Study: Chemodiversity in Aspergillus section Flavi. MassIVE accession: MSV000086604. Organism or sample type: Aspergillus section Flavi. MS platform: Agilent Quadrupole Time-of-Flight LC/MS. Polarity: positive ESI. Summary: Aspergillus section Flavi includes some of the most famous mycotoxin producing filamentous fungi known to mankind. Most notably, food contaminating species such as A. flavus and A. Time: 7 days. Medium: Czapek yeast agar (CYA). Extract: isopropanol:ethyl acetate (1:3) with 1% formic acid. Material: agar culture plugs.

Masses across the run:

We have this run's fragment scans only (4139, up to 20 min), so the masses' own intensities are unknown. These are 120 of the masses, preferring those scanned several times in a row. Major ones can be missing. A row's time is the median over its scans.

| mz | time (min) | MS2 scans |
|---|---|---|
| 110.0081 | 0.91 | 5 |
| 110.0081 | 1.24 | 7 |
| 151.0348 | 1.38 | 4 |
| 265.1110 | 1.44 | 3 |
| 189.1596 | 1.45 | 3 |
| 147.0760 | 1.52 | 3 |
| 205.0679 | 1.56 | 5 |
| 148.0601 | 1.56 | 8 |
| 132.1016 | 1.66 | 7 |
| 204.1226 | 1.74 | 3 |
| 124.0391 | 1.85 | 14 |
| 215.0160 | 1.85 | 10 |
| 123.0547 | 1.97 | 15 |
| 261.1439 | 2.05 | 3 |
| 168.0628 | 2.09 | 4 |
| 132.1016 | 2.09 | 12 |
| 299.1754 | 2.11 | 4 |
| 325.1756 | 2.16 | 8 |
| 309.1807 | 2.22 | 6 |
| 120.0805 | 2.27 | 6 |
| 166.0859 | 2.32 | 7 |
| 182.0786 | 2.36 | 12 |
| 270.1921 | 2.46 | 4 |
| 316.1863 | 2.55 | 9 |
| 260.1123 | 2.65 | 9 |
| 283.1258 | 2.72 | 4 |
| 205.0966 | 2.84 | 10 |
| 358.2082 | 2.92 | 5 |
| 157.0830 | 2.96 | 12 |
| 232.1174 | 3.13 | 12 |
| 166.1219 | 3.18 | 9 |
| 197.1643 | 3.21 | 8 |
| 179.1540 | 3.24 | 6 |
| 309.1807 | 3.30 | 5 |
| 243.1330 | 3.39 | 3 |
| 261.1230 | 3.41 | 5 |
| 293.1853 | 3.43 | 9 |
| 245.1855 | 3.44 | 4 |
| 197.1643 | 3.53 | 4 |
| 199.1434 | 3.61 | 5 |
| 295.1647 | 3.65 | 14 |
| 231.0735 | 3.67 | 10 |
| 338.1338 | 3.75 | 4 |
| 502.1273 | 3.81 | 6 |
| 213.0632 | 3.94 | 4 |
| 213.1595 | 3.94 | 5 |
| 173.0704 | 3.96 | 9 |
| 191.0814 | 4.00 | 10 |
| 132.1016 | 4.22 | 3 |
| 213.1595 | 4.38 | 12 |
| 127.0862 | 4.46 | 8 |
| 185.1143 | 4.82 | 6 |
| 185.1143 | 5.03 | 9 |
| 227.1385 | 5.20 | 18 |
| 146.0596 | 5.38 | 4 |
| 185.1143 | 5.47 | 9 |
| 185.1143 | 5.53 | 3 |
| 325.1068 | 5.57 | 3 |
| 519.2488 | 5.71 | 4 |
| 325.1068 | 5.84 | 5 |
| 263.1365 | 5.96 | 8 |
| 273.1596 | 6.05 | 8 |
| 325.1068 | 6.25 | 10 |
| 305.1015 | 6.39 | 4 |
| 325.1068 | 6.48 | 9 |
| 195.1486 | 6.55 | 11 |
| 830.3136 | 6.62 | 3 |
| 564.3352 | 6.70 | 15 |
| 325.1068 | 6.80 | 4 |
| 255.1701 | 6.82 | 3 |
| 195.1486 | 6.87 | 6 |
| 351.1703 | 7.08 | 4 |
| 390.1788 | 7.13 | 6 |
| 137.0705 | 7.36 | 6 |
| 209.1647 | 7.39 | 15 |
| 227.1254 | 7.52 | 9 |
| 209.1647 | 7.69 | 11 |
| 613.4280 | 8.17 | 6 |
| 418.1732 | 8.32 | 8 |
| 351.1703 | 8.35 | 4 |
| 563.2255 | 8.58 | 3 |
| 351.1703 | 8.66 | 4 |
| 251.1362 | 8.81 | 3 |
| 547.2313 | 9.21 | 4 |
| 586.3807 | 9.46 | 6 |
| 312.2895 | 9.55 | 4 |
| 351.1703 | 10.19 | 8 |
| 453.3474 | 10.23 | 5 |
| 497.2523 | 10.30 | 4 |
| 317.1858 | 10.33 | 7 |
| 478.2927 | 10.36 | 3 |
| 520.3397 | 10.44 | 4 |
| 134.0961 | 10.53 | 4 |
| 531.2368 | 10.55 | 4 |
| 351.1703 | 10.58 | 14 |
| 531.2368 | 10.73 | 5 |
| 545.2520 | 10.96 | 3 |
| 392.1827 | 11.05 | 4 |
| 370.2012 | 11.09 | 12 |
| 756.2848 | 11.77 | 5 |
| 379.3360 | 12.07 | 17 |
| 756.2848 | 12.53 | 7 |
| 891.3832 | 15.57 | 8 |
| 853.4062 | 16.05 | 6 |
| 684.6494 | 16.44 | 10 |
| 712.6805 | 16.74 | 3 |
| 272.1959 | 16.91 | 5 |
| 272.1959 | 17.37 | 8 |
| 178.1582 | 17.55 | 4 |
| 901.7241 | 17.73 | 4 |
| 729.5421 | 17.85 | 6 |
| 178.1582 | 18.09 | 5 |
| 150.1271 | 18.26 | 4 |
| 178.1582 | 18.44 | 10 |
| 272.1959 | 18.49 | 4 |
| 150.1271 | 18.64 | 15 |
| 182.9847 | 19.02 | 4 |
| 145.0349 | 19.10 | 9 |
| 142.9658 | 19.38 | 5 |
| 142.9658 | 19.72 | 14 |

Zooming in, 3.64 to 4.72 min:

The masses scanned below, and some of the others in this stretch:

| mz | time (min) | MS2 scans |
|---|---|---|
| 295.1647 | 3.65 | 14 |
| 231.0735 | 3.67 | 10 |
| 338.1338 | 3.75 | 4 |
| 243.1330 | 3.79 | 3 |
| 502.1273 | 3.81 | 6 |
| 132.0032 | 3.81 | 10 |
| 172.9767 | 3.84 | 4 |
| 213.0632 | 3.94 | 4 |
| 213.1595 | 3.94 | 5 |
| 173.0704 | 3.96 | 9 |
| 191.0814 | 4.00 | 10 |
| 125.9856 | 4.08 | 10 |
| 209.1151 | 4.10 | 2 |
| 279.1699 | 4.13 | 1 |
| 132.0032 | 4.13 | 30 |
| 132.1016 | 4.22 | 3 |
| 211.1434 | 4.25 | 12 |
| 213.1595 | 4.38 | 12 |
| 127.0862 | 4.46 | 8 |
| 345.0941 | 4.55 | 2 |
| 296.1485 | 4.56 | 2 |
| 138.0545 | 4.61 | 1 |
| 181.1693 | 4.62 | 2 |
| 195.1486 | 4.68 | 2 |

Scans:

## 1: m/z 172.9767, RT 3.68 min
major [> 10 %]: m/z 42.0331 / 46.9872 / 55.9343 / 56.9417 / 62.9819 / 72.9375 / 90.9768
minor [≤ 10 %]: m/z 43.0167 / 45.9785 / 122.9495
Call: Reads as inorganic or metal-containing ion.

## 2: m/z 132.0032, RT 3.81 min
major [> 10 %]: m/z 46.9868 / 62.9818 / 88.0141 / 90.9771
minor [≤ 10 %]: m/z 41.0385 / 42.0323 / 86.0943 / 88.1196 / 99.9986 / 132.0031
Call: Likely salt cluster ion: C3H4NO2Na2+. A better scan would help confirm this.

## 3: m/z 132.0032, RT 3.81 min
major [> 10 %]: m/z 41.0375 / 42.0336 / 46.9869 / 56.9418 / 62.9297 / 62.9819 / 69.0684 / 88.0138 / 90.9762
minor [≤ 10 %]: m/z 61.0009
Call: Reads as inorganic or metal-containing ion.

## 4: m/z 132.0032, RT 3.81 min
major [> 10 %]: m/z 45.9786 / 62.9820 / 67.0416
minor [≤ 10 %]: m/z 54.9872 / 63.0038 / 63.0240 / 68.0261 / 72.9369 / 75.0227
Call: Reads as inorganic or metal-containing ion.

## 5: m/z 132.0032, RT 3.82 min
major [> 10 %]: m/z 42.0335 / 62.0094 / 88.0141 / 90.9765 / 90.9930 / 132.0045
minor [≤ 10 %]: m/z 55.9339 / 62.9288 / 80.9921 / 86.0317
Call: Reads as inorganic or metal-containing ion. A better scan would help confirm this.

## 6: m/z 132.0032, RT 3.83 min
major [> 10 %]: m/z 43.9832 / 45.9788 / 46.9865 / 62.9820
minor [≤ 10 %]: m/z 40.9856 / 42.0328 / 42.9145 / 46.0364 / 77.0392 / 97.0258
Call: Reads as inorganic or metal-containing ion.

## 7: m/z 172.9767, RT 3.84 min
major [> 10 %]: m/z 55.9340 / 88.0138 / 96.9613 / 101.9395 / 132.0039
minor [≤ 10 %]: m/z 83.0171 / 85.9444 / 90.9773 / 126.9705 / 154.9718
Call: Reads as inorganic or metal-containing ion.

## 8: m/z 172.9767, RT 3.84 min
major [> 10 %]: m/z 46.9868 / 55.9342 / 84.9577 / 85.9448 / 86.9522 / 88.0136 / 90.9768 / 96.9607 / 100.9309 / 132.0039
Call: Reads as inorganic or metal-containing ion.

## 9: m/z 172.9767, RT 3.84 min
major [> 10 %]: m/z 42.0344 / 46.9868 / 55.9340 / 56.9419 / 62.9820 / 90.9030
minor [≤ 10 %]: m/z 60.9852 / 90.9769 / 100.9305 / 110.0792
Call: Reads as inorganic or metal-containing ion.

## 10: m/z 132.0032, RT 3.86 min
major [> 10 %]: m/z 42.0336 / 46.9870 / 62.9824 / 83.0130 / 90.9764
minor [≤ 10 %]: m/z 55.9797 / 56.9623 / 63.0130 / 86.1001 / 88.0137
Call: Reads as inorganic or metal-containing ion.

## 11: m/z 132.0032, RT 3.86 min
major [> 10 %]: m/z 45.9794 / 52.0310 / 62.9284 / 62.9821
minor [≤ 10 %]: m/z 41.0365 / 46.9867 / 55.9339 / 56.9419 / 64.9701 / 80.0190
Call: Reads as inorganic or metal-containing ion.

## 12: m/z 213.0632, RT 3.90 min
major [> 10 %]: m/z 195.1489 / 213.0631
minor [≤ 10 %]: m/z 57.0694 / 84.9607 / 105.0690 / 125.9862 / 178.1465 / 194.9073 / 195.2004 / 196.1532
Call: Ion formula C10H10N2NaO2+; adduct and structure open. This ion alone may not settle the call. Much of the strong signal is not assigned to this ion.

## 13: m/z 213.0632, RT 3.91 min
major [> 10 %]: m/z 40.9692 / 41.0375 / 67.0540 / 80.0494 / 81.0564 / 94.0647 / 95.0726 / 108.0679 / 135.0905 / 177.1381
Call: [M+Na]+ of C10H10N2O2, probably 2-[(1S)-1-hydroxyethyl]-1H-quinazolin-4-one, CC(O)c1nc(O)c2ccccc2n1. This ion alone may not settle the call.
Assigned peaks: 108.0679 C6H8N2+•; 94.0647 C6H8N+; 80.0494 C5H6N+; 67.0540 C5H7+; 41.0375 C3H5+

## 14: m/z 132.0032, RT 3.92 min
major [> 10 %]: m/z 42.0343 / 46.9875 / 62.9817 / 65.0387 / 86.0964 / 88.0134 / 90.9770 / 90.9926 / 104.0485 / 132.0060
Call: Likely salt cluster ion: C3H4NO2Na2+. A better scan would help confirm this.

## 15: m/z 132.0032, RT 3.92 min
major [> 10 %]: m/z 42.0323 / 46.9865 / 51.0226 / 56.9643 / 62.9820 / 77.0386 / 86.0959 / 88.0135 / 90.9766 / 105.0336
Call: Reads as inorganic or metal-containing ion.

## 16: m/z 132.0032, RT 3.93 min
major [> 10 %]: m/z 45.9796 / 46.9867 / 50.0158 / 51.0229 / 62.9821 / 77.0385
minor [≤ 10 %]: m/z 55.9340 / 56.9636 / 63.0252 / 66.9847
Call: Reads as inorganic or metal-containing ion.

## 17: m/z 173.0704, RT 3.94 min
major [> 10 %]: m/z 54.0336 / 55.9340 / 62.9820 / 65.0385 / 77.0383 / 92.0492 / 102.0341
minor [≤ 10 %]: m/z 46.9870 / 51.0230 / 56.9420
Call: C10H9N2O+; most likely C10H8N2O as [M+H]+. No structure assigned.
Candidates, with the chance of each: 2-ethenyl-3H-quinazolin-4-one, C=Cc1nc2ccccc2c(=O)[nH]1 as [M+H]+: 15%; 2-[(1S)-1-hydroxyethyl]-1H-quinazolin-4-one, CC(O)c1nc(O)c2ccccc2n1 as [M+H-H2O]+: 12%; 1,2-dihydroazeto[2,1-b]quinazolin-8-one, O=c1c2ccccc2nc2n1CC2 as [M+H]+: 11%; not listed: 62%
Assigned peaks: 102.0341 C7H4N+ (loss of C3H5NO); 92.0492 C6H6N+ (loss of C4H3NO); 77.0383 C6H5+ (loss of C4H4N2O); 65.0385 C5H5+; 54.0336 C3H4N+; 51.0230 C4H3+

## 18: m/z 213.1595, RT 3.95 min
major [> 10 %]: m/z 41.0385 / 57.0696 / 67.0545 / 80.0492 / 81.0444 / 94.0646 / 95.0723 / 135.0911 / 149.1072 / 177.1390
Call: C11H21N2O2+; most likely C11H20N2O2 as [M+H]+. No structure assigned.
Assigned peaks: 177.1390 C11H17N2+ (loss of 2 H2O); 149.1072 C9H13N2+; 135.0911 C8H11N2+; 94.0646 C6H8N+; 81.0444 C4H5N2+; 80.0492 C5H6N+; 67.0545 C5H7+; 57.0696 C4H9+; 41.0385 C3H5+

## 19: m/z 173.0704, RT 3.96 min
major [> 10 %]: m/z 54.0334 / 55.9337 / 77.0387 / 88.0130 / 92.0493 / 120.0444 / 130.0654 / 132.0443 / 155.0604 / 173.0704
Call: Ion formula C10H9N2O+; adduct and structure open. Class: Diazanaphthalenes.
Assigned peaks: 173.0704 C10H9N2O+ precursor; 155.0604 C10H7N2+ (loss of H2O); 132.0443 C8H6NO+ (loss of C2H3N); 130.0654 C9H8N+ (loss of HNCO); 120.0444 C7H6NO+ (loss of C3H3N); 92.0493 C6H6N+ (loss of C4H3NO); 77.0387 C6H5+ (loss of C4H4N2O); 54.0334 C3H4N+

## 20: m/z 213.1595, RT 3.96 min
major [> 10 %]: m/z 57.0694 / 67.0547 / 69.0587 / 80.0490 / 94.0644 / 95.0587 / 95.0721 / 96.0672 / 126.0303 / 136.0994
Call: C11H21N2O2+; most likely C11H20N2O2 as [M+H]+. No structure assigned.
Assigned peaks: 136.0994 C8H12N2+•; 94.0644 C6H8N+; 80.0490 C5H6N+; 67.0547 C5H7+; 57.0694 C4H9+

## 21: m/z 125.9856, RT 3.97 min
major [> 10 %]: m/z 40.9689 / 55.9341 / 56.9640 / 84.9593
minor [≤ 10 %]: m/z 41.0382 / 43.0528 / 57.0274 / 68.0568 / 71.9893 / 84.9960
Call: Reads as inorganic or metal-containing ion.

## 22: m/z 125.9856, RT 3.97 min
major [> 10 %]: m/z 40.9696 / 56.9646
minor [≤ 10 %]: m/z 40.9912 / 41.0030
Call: Reads as inorganic or metal-containing ion.

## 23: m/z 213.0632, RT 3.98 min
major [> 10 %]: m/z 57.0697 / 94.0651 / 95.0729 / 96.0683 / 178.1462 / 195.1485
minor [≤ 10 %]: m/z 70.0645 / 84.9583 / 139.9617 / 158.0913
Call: Ion formula C10H10N2NaO2+; adduct and structure open. This ion alone may not settle the call. Much of the strong signal is not assigned to this ion.

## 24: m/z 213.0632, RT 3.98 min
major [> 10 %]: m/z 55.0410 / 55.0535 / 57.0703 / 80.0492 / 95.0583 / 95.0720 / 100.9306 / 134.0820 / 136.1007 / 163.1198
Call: Ion formula C10H10N2NaO2+; adduct and structure open. This ion alone may not settle the call.

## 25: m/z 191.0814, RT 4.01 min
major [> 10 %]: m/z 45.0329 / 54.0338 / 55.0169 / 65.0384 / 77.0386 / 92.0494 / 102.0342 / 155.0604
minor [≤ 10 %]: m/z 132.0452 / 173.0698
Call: Comes out with scan 13, and the two masses fit one molecule, C10H10N2O2, as [M+Na]+ there and [M+H]+ here. Level 3: C10H10N2O2 | [M+H]+ | 2-[(1S)-1-hydroxyethyl]-1H-quinazolin-4-one or isomer | CC(O)c1nc(=O)c2ccccc2[nH]1.
Assigned peaks: 173.0698 C10H9N2O+ (loss of H2O); 155.0604 C10H7N2+ (loss of 2 H2O); 102.0342 C7H4N+ (loss of C3H7NO2); 92.0494 C6H6N+ (loss of C4H5NO2); 77.0386 C6H5+; 65.0384 C5H5+; 55.0169 C3H3O+; 54.0338 C3H4N+; 45.0329 C2H5O+

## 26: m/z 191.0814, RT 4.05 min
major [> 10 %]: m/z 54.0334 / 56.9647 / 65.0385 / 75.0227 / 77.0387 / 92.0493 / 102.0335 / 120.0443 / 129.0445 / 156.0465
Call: Appears at about the same time as scan 13, and the two masses fit one molecule, C10H10N2O2, as [M+Na]+ there and [M+H]+ here. Level 3: C10H10N2O2 | [M+H]+ | 2-[(1S)-1-hydroxyethyl]-1H-quinazolin-4-one or isomer | CC(O)c1nc(=O)c2ccccc2[nH]1.
Assigned peaks: 129.0445 C8H5N2+ (loss of C2H6O2); 120.0443 C7H6NO+ (loss of C3H5NO); 102.0335 C7H4N+ (loss of C3H7NO2); 92.0493 C6H6N+ (loss of C4H5NO2); 77.0387 C6H5+; 65.0385 C5H5+; 54.0334 C3H4N+

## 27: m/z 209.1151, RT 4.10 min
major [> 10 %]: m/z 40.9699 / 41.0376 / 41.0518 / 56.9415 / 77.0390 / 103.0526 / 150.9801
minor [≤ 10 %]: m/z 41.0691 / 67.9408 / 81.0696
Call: Low-mass fragments fit 81.0696 C6H9+.

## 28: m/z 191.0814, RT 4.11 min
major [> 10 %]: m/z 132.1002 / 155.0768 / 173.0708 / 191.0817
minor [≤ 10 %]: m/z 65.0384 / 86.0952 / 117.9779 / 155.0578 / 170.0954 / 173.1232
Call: This mass peaks at the same time as that of scan 13, and together they fit one molecule, C10H10N2O2, as [M+Na]+ there and [M+H]+ here. So this ion is probably C10H11N2O2+.
Assigned peaks: 191.0817 C10H11N2O2+ precursor; 173.0708 C10H9N2O+ (loss of H2O); 65.0384 C5H5+

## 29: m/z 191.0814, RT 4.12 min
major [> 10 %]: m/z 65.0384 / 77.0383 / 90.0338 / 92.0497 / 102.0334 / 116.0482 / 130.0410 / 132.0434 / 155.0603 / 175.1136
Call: This mass peaks at the same time as that of scan 13, and the two masses fit one molecule, C10H10N2O2, as [M+Na]+ there and [M+H]+ here. So this ion is probably C10H11N2O2+.
Candidates for C10H10N2O2 [M+H]+, with the chance of each: 2-[(1S)-1-hydroxyethyl]-1H-quinazolin-4-one, CC(O)c1nc(O)c2ccccc2n1: 42%; 2-(2-hydroxyethyl)-3H-quinazolin-4-one, O=c1[nH]c(CCO)nc2ccccc12: 5%; not listed: 53%
Assigned peaks: 155.0603 C10H7N2+ (loss of 2 H2O); 132.0434 C8H6NO+ (loss of C2H5NO); 130.0410 C9H6O+•; 102.0334 C7H4N+ (loss of C3H7NO2); 92.0497 C6H6N+ (loss of C4H5NO2); 90.0338 C6H4N+; 77.0383 C6H5+; 65.0384 C5H5+

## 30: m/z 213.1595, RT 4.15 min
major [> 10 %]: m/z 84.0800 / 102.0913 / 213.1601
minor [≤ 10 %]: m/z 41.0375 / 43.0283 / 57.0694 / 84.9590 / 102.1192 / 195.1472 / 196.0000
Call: C11H21N2O2+; most likely C11H20N2O2 as [M+H]+. No structure assigned.
Assigned peaks: 213.1601 C11H21N2O2+ precursor; 102.0913 C5H12NO+; 84.0800 C5H10N+; 57.0694 C4H9+; 41.0375 C3H5+

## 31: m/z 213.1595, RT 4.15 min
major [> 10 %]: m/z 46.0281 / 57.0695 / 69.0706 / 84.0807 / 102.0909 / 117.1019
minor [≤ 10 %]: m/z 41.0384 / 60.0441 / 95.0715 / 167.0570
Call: Ion formula C11H21N2O2+; adduct and structure open.
Assigned peaks: 117.1019 C5H13N2O+ (loss of C6H8O); 102.0909 C5H12NO+; 84.0807 C5H10N+; 69.0706 C5H9+; 60.0441 C2H6NO+; 57.0695 C4H9+; 46.0281 CH4NO+; 41.0384 C3H5+

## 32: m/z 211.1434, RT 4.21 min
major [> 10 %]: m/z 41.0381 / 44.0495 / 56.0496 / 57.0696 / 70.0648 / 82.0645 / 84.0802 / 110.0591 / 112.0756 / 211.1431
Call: C11H19N2O2+; most likely C11H18N2O2 as [M+H]+. No structure assigned.
Candidates for C11H18N2O2 [M+H]+, with the chance of each: CC(C)CN1CC(=O)N2CCCC2C1=O: 7%; CCCCN1CC(=O)N2CCCC2C1=O: 3%; not listed: 90%
Assigned peaks: 211.1431 C11H19N2O2+ precursor; 112.0756 C6H10NO+ (loss of C5H9NO); 110.0591 C6H8NO+; 84.0802 C5H10N+; 82.0645 C5H8N+; 70.0648 C4H8N+; 57.0696 C4H9+; 56.0496 C3H6N+; 44.0495 C2H6N+; 41.0381 C3H5+

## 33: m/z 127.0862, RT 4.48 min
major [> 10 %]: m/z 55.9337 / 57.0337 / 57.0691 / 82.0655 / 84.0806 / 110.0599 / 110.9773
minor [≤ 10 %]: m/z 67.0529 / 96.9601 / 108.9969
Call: C6H11N2O+; most likely C6H10N2O as [M+H]+. No structure assigned. A better scan would help confirm this.
Assigned peaks: 110.0599 C6H8NO+ (loss of NH3); 84.0806 C5H10N+ (loss of HNCO); 82.0655 C5H8N+ (loss of CH3NO); 57.0691 C4H9+ (loss of C2H2N2O); 57.0337 C3H5O+ (loss of C3H6N2)

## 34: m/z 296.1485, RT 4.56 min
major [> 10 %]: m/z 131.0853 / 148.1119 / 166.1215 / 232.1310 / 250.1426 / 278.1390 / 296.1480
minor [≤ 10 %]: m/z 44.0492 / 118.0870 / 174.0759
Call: C15H22NO5+; most likely C15H21NO5 as [M+H]+. No structure assigned.
Assigned peaks: 296.1480 C15H22NO5+ precursor; 278.1390 C15H20NO4+ (loss of H2O); 250.1426 C14H20NO3+ (loss of CH2O2); 174.0759 C7H12NO4+; 166.1215 C10H16NO+; 148.1119 C10H14N+; 131.0853 C10H11+; 44.0492 C2H6N+

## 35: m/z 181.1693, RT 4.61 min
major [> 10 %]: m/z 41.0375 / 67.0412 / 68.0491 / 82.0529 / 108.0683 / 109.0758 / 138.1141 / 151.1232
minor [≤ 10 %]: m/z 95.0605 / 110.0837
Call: C11H21N2+; most likely C11H20N2 as [M+H]+. No structure assigned.
Assigned peaks: 151.1232 C9H15N2+ (loss of C2H6); 109.0758 C6H9N2+ (loss of C5H12); 95.0605 C5H7N2+ (loss of C6H14); 68.0491 C4H6N+; 41.0375 C3H5+

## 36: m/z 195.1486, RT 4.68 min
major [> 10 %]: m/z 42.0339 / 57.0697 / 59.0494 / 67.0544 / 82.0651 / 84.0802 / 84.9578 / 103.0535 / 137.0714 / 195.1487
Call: Best ion formula, uncertain: C11H19N2O+.
Assigned peaks: 195.1487 C11H19N2O+ precursor; 137.0714 C7H9N2O+ (loss of C4H10); 103.0535 C8H7+; 84.0802 C5H10N+; 82.0651 C5H8N+; 67.0544 C5H7+; 59.0494 C3H7O+; 57.0697 C4H9+; 42.0339 C2H4N+

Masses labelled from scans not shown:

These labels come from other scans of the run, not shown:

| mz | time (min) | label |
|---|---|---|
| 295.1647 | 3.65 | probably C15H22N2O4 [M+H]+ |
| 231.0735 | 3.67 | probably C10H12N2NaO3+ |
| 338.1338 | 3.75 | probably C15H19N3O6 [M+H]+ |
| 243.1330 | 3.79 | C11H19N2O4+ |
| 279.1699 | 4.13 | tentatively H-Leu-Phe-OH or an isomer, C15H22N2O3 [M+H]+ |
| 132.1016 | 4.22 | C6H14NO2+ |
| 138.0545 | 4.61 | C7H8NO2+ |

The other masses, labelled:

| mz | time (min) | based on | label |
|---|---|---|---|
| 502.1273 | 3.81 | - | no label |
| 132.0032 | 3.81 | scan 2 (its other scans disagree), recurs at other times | probably a salt cluster ion (perhaps background, or a peak's tail) |
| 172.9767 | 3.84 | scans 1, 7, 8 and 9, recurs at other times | probably an inorganic or metal-containing ion (perhaps background, or a peak's tail) |
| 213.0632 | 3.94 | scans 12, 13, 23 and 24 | likely 2-[(1S)-1-hydroxyethyl]-1H-quinazolin-4-one, C10H10N2O2 [M+Na]+ |
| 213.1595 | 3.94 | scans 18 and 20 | probably C11H20N2O2 [M+H]+ |
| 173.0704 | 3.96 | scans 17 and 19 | probably C10H8N2O [M+H]+ |
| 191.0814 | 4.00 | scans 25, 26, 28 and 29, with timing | probably [M+H]+ of the molecule that gives 213.0632 (likely 2-[(1S)-1-hydroxyethyl]-1H-quinazolin-4-one) |
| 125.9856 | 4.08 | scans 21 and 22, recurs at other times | probably an inorganic or metal-containing ion (perhaps background, or a peak's tail) |
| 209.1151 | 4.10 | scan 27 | no label |
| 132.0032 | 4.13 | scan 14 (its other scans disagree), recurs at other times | probably a salt cluster ion (perhaps background, or a peak's tail) |
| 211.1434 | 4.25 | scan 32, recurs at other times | probably C11H18N2O2 [M+H]+ (perhaps background, or a peak's tail) |
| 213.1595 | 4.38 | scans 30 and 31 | probably C11H20N2O2 [M+H]+ |
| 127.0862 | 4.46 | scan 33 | probably C6H10N2O [M+H]+ |
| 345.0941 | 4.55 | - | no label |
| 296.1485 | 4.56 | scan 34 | probably C15H21NO5 [M+H]+ |
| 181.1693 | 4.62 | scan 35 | probably C11H20N2 [M+H]+ |
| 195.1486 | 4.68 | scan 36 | tentatively C11H19N2O+ |

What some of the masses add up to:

- At 3.94 min, 2 masses probably come from one molecule, likely 2-[(1S)-1-hydroxyethyl]-1H-quinazolin-4-one (C10H10N2O2): 213.0632 [M+Na]+ and 191.0814 [M+H]+.